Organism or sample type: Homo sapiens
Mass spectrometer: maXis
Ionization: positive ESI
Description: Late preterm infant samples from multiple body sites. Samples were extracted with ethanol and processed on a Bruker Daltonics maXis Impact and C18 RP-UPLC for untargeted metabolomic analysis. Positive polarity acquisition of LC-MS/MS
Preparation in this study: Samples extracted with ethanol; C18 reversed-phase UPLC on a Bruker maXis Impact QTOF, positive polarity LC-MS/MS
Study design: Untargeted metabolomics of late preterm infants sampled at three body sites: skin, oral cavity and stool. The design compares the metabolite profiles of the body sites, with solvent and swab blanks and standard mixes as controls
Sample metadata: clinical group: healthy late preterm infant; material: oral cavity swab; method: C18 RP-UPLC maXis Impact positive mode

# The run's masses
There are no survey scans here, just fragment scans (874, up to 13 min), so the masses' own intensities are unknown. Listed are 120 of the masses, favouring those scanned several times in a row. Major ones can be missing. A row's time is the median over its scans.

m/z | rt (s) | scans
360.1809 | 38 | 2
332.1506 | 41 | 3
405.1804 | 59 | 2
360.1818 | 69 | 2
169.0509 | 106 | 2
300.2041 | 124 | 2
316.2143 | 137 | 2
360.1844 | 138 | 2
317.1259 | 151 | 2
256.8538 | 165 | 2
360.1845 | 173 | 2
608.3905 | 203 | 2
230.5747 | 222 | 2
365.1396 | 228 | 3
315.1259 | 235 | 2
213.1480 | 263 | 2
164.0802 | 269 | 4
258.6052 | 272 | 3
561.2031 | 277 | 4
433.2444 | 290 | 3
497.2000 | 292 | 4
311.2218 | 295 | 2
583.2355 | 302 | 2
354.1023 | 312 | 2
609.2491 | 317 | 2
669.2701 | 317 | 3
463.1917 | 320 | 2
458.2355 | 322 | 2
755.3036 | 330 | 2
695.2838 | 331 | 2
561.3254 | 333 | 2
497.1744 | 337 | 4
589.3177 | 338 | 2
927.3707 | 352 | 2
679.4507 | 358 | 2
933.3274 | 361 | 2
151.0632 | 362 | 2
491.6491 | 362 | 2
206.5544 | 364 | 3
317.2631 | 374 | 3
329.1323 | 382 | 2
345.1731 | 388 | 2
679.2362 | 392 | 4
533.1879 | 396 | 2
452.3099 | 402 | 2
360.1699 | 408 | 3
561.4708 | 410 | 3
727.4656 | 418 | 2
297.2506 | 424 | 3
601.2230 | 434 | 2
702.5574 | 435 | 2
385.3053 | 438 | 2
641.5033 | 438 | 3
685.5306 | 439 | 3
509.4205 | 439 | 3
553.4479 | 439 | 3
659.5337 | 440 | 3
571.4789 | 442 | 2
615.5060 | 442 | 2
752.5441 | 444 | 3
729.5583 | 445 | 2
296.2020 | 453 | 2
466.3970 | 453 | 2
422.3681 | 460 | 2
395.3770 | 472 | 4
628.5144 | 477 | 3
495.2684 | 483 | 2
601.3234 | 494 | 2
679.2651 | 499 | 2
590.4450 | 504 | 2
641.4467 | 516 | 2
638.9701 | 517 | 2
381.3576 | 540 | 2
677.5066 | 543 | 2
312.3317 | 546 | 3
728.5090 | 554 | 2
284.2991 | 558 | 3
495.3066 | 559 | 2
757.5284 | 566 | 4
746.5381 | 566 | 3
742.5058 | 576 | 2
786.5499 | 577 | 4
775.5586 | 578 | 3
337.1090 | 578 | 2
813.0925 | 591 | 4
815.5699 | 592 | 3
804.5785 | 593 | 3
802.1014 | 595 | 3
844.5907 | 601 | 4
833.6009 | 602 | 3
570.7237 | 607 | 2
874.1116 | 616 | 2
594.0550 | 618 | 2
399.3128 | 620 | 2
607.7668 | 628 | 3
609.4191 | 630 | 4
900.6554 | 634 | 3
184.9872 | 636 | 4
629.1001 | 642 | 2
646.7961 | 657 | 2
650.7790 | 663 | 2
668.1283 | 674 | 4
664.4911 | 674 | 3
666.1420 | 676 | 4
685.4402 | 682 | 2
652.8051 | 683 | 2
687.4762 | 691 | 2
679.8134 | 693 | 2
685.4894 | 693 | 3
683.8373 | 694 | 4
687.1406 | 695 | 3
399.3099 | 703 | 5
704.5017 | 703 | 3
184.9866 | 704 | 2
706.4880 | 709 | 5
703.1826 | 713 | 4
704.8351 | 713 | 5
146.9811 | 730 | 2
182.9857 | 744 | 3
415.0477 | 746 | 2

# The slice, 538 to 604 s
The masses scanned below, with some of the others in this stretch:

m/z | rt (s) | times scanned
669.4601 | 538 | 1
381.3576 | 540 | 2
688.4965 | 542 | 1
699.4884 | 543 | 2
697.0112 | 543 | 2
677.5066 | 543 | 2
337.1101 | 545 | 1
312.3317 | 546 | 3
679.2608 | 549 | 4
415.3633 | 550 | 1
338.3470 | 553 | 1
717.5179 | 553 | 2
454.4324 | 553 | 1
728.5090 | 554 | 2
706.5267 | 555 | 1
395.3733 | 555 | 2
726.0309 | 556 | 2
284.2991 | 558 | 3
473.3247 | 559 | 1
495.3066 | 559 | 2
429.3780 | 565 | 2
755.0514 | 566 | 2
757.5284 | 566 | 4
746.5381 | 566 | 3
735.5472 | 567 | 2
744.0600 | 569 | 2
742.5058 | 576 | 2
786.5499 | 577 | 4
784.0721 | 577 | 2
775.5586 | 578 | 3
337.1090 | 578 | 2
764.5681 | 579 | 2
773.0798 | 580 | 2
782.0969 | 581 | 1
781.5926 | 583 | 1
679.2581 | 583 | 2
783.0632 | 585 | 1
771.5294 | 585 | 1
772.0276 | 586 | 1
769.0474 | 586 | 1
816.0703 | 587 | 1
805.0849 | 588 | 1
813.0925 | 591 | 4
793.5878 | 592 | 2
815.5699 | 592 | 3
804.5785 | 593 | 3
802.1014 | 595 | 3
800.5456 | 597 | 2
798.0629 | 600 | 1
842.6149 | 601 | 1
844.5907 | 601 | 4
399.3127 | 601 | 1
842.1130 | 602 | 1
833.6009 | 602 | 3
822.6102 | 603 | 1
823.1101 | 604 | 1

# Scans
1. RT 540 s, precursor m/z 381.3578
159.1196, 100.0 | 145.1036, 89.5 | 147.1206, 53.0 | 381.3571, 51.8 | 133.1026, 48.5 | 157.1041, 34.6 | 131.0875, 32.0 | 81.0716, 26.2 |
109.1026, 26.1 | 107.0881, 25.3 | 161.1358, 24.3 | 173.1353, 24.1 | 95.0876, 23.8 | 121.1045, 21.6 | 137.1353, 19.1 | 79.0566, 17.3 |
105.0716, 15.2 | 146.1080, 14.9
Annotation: By mass alone: 137.1353 C10H17+, 109.1026 C8H13+, 107.0881 C8H11+, 95.0876 C7H11+, 81.0716 C6H9+, 79.0566 C6H7+.

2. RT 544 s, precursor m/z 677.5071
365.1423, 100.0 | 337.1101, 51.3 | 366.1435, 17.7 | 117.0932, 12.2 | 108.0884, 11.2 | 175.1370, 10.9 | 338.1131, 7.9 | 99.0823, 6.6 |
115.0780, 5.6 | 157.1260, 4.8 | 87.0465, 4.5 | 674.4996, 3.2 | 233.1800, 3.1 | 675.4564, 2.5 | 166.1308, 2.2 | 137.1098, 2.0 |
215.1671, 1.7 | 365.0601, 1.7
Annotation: Ion formula probably C37H70N2NaO7+. A better scan would help confirm this.

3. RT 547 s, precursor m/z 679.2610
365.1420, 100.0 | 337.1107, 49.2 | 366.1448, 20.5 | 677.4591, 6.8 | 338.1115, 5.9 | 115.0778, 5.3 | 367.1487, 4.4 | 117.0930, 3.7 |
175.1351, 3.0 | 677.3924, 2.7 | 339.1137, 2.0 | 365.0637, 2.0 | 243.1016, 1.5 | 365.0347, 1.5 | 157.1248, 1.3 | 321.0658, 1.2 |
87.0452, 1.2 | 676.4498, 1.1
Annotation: Formula candidates: C33H43O15+ 0.36.

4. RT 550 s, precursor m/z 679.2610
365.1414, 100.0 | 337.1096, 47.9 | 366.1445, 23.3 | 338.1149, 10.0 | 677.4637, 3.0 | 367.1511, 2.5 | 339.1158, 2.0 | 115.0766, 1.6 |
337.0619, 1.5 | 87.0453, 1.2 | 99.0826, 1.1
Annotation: Formula candidates: C33H43O15+ 0.39.

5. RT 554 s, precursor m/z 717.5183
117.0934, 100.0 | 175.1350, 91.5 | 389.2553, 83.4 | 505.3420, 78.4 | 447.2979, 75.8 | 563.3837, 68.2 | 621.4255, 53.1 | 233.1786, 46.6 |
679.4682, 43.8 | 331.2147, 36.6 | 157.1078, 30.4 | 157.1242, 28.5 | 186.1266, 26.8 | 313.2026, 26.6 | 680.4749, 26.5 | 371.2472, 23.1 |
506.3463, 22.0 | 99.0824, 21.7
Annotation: Unknown.

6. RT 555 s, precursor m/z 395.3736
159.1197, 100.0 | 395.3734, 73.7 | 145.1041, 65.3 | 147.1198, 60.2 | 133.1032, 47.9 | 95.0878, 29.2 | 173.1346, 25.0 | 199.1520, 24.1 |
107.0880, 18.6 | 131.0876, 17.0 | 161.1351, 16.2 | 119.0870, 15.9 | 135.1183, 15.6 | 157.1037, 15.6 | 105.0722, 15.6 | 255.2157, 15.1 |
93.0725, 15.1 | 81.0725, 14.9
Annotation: By mass alone: 107.0880 C8H11+, 95.0878 C7H11+, 93.0725 C7H9+.

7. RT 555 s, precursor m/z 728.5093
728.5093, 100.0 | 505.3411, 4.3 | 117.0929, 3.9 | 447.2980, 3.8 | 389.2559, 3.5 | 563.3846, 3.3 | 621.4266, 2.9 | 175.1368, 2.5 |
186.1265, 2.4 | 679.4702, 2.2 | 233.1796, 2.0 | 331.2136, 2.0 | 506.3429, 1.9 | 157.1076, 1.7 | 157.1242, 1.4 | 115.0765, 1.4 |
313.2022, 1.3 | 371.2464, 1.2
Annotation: Formula candidates: C43H70NO8+ 0.17.

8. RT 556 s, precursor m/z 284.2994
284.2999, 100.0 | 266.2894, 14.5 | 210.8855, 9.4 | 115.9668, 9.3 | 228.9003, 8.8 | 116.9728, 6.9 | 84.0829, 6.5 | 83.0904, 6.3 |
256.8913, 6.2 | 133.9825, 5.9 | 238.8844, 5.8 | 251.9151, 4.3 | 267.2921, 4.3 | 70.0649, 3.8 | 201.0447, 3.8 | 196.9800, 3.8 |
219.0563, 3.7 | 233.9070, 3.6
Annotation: Ion formula probably C18H38NO+.

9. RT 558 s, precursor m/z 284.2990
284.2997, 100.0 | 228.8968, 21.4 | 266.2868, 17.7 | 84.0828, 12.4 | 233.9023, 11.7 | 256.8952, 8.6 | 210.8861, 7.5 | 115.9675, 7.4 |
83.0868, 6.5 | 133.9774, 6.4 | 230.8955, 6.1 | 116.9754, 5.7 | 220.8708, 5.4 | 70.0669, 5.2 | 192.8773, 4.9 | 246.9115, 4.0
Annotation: Likely inorganic or metal-containing ion. A better scan would help confirm this.

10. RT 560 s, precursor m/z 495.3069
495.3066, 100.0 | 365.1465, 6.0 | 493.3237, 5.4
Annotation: Composition C29H45NaO3P+; not identified further. This ion alone may not settle the call.

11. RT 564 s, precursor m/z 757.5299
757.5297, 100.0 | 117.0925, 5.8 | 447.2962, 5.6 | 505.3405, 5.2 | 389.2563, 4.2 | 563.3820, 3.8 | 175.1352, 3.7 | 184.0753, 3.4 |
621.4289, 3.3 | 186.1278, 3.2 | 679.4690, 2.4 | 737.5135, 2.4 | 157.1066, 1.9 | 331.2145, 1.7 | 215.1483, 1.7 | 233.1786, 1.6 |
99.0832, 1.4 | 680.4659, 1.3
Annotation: Ion formula probably C42H75N2NaO6P+. This ion alone may not settle the call.
Peaks: 99.0832: C6H11O+; 117.0925: C6H13O2+; 175.1352: C9H19O3+; 447.2962: C20H45N2NaO5P+; 757.5297: C42H75N2NaO6P+ precursor

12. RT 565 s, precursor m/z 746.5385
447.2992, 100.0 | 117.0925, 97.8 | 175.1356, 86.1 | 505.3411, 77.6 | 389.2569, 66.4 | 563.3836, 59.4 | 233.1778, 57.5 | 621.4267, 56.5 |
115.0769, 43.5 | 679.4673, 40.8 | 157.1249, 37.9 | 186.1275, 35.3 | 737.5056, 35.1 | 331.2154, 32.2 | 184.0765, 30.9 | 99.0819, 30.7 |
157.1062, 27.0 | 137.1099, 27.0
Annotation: By mass alone: 137.1099 C8H13N2+. Formula candidates: C40H76NO11+ 0.23; C47H72NO6+ 0.12.

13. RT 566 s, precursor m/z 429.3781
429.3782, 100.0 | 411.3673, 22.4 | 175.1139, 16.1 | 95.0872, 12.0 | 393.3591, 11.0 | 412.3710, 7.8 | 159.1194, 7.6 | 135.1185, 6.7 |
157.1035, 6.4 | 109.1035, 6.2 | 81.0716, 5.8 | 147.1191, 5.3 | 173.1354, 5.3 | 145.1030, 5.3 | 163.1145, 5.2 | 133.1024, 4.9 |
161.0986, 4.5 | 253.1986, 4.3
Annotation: Tentatively CCC(CCC(C)C1CCC2C3C(=O)C=C4CC(O)CCC4(C)C3CCC12C)C(C)C or a related isomer (C29H48O2, [M+H]+). Class: Steroids and steroid derivatives.
Candidates for C29H48O2 [M+H]+, with the chance of each: 0.24 CCC(CCC(C)C1CCC2C3C(=O)C=C4CC(O)CCC4(C)C3CCC12C)C(C)C; 0.10 6alpha-hydroxystigmast-4-en-3-one, CCC(CCC(C)C1CCC2C3CC(O)C4=CC(=O)CCC4(C)C3CCC12C)C(C)C; 0.05 CCC(CCC(C)C1CCC2C3C(C=O)=C4CC(O)CCC4(C)C3CCC12C)C(C)C; 0.61 not listed
Peaks: 81.0716: C6H9+; 95.0872: C7H11+; 109.1035: C8H13+; 133.1024: C10H13+; 135.1185: C10H15+; 145.1030: C11H13+; 147.1191: C11H15+; 157.1035: C12H13+; 159.1194: C12H15+; 161.0986: C11H13O+; 163.1145: C11H15O+; 173.1354: C13H17+; 175.1139: C12H15O+; 393.3591: C29H45+ (loss of 2 H2O); 411.3673: C29H47O+ (loss of H2O); 429.3782: C29H49O2+ precursor

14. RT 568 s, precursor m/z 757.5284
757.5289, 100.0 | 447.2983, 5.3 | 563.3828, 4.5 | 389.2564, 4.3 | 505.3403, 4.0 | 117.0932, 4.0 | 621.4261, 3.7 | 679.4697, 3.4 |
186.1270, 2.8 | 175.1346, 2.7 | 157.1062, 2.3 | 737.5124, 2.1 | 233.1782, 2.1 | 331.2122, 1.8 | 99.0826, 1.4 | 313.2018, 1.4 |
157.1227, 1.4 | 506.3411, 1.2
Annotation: Ion formula probably C42H75N2NaO6P+. This ion alone may not settle the call.
Peaks: 99.0826: C6H11O+; 117.0932: C6H13O2+; 157.1227: C9H17O2+; 175.1346: C9H19O3+; 186.1270: C11H17NNa+; 757.5289: C42H75N2NaO6P+ precursor

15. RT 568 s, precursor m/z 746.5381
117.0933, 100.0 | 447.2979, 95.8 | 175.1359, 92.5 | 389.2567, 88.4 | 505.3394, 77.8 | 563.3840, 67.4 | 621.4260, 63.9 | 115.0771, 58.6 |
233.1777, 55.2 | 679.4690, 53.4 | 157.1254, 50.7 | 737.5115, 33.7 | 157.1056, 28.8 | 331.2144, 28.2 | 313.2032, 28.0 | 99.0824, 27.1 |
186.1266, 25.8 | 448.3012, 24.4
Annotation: By mass alone: 157.1254 C9H17O2+. Formula candidates: C40H76NO11+ 0.15.

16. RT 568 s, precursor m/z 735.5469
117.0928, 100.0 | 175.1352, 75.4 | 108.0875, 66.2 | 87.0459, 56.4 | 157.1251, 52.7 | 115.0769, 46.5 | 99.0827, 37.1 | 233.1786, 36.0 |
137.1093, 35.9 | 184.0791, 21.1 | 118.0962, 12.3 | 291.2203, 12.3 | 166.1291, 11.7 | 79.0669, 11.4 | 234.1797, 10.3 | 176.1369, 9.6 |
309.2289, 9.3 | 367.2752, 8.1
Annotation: Ion formula probably C42H76N2O6P+. A better scan would help confirm this.
Peaks: 87.0459: C4H7O2+; 99.0827: C6H11O+; 115.0769: C6H11O2+; 117.0928: C6H13O2+; 157.1251: C9H17O2+; 175.1352: C9H19O3+; 184.0791: C12H10NO+

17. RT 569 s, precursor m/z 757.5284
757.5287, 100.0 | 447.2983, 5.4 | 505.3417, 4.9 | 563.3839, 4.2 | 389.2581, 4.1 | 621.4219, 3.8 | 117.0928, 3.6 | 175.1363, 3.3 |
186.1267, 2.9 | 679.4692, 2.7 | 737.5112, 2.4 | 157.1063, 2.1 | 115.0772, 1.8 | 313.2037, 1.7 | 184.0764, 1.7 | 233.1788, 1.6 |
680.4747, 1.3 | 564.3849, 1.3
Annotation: Ion formula probably C42H75N2NaO6P+. This ion alone may not settle the call.
Peaks: 115.0772: C6H11O2+; 117.0928: C6H13O2+; 186.1267: C11H17NNa+; 757.5287: C42H75N2NaO6P+ precursor

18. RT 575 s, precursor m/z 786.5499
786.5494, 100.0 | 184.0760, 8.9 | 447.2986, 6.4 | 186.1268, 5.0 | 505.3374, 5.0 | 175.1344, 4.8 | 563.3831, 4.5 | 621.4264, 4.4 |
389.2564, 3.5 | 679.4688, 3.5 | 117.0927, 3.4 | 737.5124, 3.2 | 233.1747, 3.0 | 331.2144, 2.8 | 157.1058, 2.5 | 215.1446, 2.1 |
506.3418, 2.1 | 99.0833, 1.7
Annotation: Ion formula probably C44H78NNaO7P+. This ion alone may not settle the call.
Peaks: 117.0927: C6H13O2+; 175.1344: C9H19O3+; 186.1268: C11H17NNa+; 233.1747: C12H25O4+; 786.5494: C44H78NNaO7P+ precursor

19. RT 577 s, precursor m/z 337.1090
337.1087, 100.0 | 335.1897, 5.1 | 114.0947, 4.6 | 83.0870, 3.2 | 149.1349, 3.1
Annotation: Ion formula probably C18H18NaO5+. A better scan would help confirm this.

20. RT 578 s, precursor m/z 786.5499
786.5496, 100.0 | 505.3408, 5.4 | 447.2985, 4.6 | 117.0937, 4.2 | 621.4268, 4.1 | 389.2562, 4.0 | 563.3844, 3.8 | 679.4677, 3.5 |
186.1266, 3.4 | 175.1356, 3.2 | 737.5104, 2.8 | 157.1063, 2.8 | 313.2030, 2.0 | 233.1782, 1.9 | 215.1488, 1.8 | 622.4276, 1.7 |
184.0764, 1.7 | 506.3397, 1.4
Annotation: Ion formula probably C44H78NNaO7P+. This ion alone may not settle the call.
Peaks: 117.0937: C6H13O2+; 175.1356: C9H19O3+; 186.1266: C11H17NNa+; 233.1782: C12H25O4+; 786.5496: C44H78NNaO7P+ precursor

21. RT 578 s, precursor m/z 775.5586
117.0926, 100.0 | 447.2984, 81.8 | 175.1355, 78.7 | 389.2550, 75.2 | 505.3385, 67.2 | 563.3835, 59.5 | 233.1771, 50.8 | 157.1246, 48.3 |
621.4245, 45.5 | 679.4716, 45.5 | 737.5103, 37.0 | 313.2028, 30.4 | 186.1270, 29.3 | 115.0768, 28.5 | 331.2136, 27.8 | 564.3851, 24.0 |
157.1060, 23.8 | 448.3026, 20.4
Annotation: Unknown.

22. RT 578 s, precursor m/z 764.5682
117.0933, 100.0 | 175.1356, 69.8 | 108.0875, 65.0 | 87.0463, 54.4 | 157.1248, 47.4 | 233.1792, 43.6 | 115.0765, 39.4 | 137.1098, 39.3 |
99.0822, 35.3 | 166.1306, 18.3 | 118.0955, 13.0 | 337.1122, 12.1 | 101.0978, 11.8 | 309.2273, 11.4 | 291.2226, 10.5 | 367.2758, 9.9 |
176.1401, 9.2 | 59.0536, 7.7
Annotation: Tentatively the lipid PC O-36:6 (C44H78NO7P, [M+H]+). A better scan would help confirm this.
Peaks: 87.0463: C4H7O2+; 99.0822: C6H11O+; 101.0978: C6H13O+; 115.0765: C6H11O2+; 117.0933: C6H13O2+; 157.1248: C9H17O2+; 175.1356: C9H19O3+

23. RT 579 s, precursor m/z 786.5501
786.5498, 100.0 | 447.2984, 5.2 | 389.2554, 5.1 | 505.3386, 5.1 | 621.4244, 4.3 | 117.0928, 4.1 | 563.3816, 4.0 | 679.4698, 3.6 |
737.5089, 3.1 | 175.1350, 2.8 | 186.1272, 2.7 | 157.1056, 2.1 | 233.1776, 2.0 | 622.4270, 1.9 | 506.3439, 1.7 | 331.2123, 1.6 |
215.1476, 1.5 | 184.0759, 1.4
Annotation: Comes out with scan 22, and the two masses fit one molecule, C44H78NO7P, as [M+H]+ there and [M+Na]+ here. That would make the ion C44H78NNaO7P+.
Peaks: 117.0928: C6H13O2+; 175.1350: C9H19O3+; 233.1776: C12H25O4+; 786.5498: C44H78NNaO7P+ precursor

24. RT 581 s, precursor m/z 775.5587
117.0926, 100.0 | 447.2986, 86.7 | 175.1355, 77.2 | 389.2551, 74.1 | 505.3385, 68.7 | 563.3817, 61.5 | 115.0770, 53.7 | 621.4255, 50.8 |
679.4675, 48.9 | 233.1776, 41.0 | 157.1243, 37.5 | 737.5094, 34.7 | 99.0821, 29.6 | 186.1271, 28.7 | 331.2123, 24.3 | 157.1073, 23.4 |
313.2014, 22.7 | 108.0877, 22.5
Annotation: No confident match or formula.

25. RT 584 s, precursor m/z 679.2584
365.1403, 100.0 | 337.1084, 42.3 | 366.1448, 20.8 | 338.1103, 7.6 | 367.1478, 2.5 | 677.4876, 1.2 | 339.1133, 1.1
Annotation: Formula candidates: C33H43O15+ 0.36; C31H44NaO15+ 0.11.

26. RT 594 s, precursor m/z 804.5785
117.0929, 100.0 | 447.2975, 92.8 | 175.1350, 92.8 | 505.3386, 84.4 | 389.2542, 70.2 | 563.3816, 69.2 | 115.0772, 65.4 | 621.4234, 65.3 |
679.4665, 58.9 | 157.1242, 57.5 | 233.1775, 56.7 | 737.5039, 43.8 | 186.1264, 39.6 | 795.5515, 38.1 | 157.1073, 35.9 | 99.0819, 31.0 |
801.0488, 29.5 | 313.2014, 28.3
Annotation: No confident match or formula.

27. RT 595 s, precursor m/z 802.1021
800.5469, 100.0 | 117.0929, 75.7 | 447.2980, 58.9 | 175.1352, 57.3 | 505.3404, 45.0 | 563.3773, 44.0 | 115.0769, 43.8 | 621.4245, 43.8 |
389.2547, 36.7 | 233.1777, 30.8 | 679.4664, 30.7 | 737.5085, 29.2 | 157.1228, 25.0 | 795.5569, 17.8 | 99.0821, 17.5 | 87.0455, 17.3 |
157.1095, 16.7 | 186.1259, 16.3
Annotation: By mass alone: 87.0455 C4H7O2+.

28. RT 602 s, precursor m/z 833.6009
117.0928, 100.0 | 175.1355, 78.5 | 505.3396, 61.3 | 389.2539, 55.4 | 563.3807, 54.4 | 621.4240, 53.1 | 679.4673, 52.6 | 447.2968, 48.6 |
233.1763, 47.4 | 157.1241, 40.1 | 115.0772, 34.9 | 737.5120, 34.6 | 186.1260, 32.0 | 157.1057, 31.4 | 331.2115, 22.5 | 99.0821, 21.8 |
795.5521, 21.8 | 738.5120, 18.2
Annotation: No confident match or formula.

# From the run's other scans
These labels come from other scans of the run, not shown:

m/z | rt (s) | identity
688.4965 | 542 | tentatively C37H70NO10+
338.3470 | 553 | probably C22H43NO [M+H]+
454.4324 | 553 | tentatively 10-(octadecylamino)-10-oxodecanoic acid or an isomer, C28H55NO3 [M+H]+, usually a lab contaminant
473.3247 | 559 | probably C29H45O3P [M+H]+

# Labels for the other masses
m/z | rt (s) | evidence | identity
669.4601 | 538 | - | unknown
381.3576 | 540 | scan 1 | unknown
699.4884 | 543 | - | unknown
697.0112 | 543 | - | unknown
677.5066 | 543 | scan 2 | tentatively C37H70N2NaO7+
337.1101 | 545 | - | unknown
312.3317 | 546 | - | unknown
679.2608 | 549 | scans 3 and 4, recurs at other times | unknown (perhaps background, or a peak's tail)
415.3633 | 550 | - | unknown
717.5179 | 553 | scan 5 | unknown
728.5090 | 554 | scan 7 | unknown
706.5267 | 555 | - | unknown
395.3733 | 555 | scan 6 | unknown
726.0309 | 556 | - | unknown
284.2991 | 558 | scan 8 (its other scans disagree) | tentatively C18H38NO+
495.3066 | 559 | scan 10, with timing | probably [M+Na]+ of the molecule that gives 473.3247 (C29H45O3P)
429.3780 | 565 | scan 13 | tentatively CCC(CCC(C)C1CCC2C3C(=O)C=C4CC(O)CCC4(C)C3CCC12C)C(C)C or an isomer, C29H48O2 [M+H]+
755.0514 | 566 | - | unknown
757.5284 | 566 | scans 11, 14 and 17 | tentatively C42H75N2NaO6P+
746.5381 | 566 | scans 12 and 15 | unknown
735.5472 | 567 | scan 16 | tentatively C42H76N2O6P+
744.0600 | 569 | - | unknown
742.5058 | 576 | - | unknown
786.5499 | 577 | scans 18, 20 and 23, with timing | probably [M+Na]+ of the molecule that gives 764.5681 (tentatively PC O-36:6)
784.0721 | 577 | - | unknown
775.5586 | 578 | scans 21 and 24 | unknown
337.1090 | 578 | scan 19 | tentatively C18H18NaO5+
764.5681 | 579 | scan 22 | tentatively PC O-36:6, C44H78NO7P [M+H]+
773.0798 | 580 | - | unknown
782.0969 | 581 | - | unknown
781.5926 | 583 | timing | probably [M+NH4]+ of the molecule that gives 764.5681 (tentatively PC O-36:6)
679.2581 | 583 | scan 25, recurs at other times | unknown (perhaps background, or a peak's tail)
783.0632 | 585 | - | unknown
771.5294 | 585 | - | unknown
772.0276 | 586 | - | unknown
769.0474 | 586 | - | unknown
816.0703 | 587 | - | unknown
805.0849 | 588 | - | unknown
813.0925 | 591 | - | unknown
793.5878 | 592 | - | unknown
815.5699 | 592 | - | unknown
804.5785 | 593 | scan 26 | unknown
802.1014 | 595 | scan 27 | unknown
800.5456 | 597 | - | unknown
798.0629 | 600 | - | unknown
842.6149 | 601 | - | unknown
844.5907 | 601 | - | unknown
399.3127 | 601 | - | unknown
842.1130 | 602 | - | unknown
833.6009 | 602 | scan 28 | unknown
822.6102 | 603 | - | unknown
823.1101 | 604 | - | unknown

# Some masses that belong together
- At 559 s, 2 masses probably come from one molecule, C29H45O3P: 473.3247 [M+H]+ and 495.3066 [M+Na]+.
- At 579 s, 3 masses probably come from one molecule, tentatively PC O-36:6 (C44H78NO7P): 764.5681 [M+H]+, 786.5499 [M+Na]+ and 781.5926 [M+NH4]+.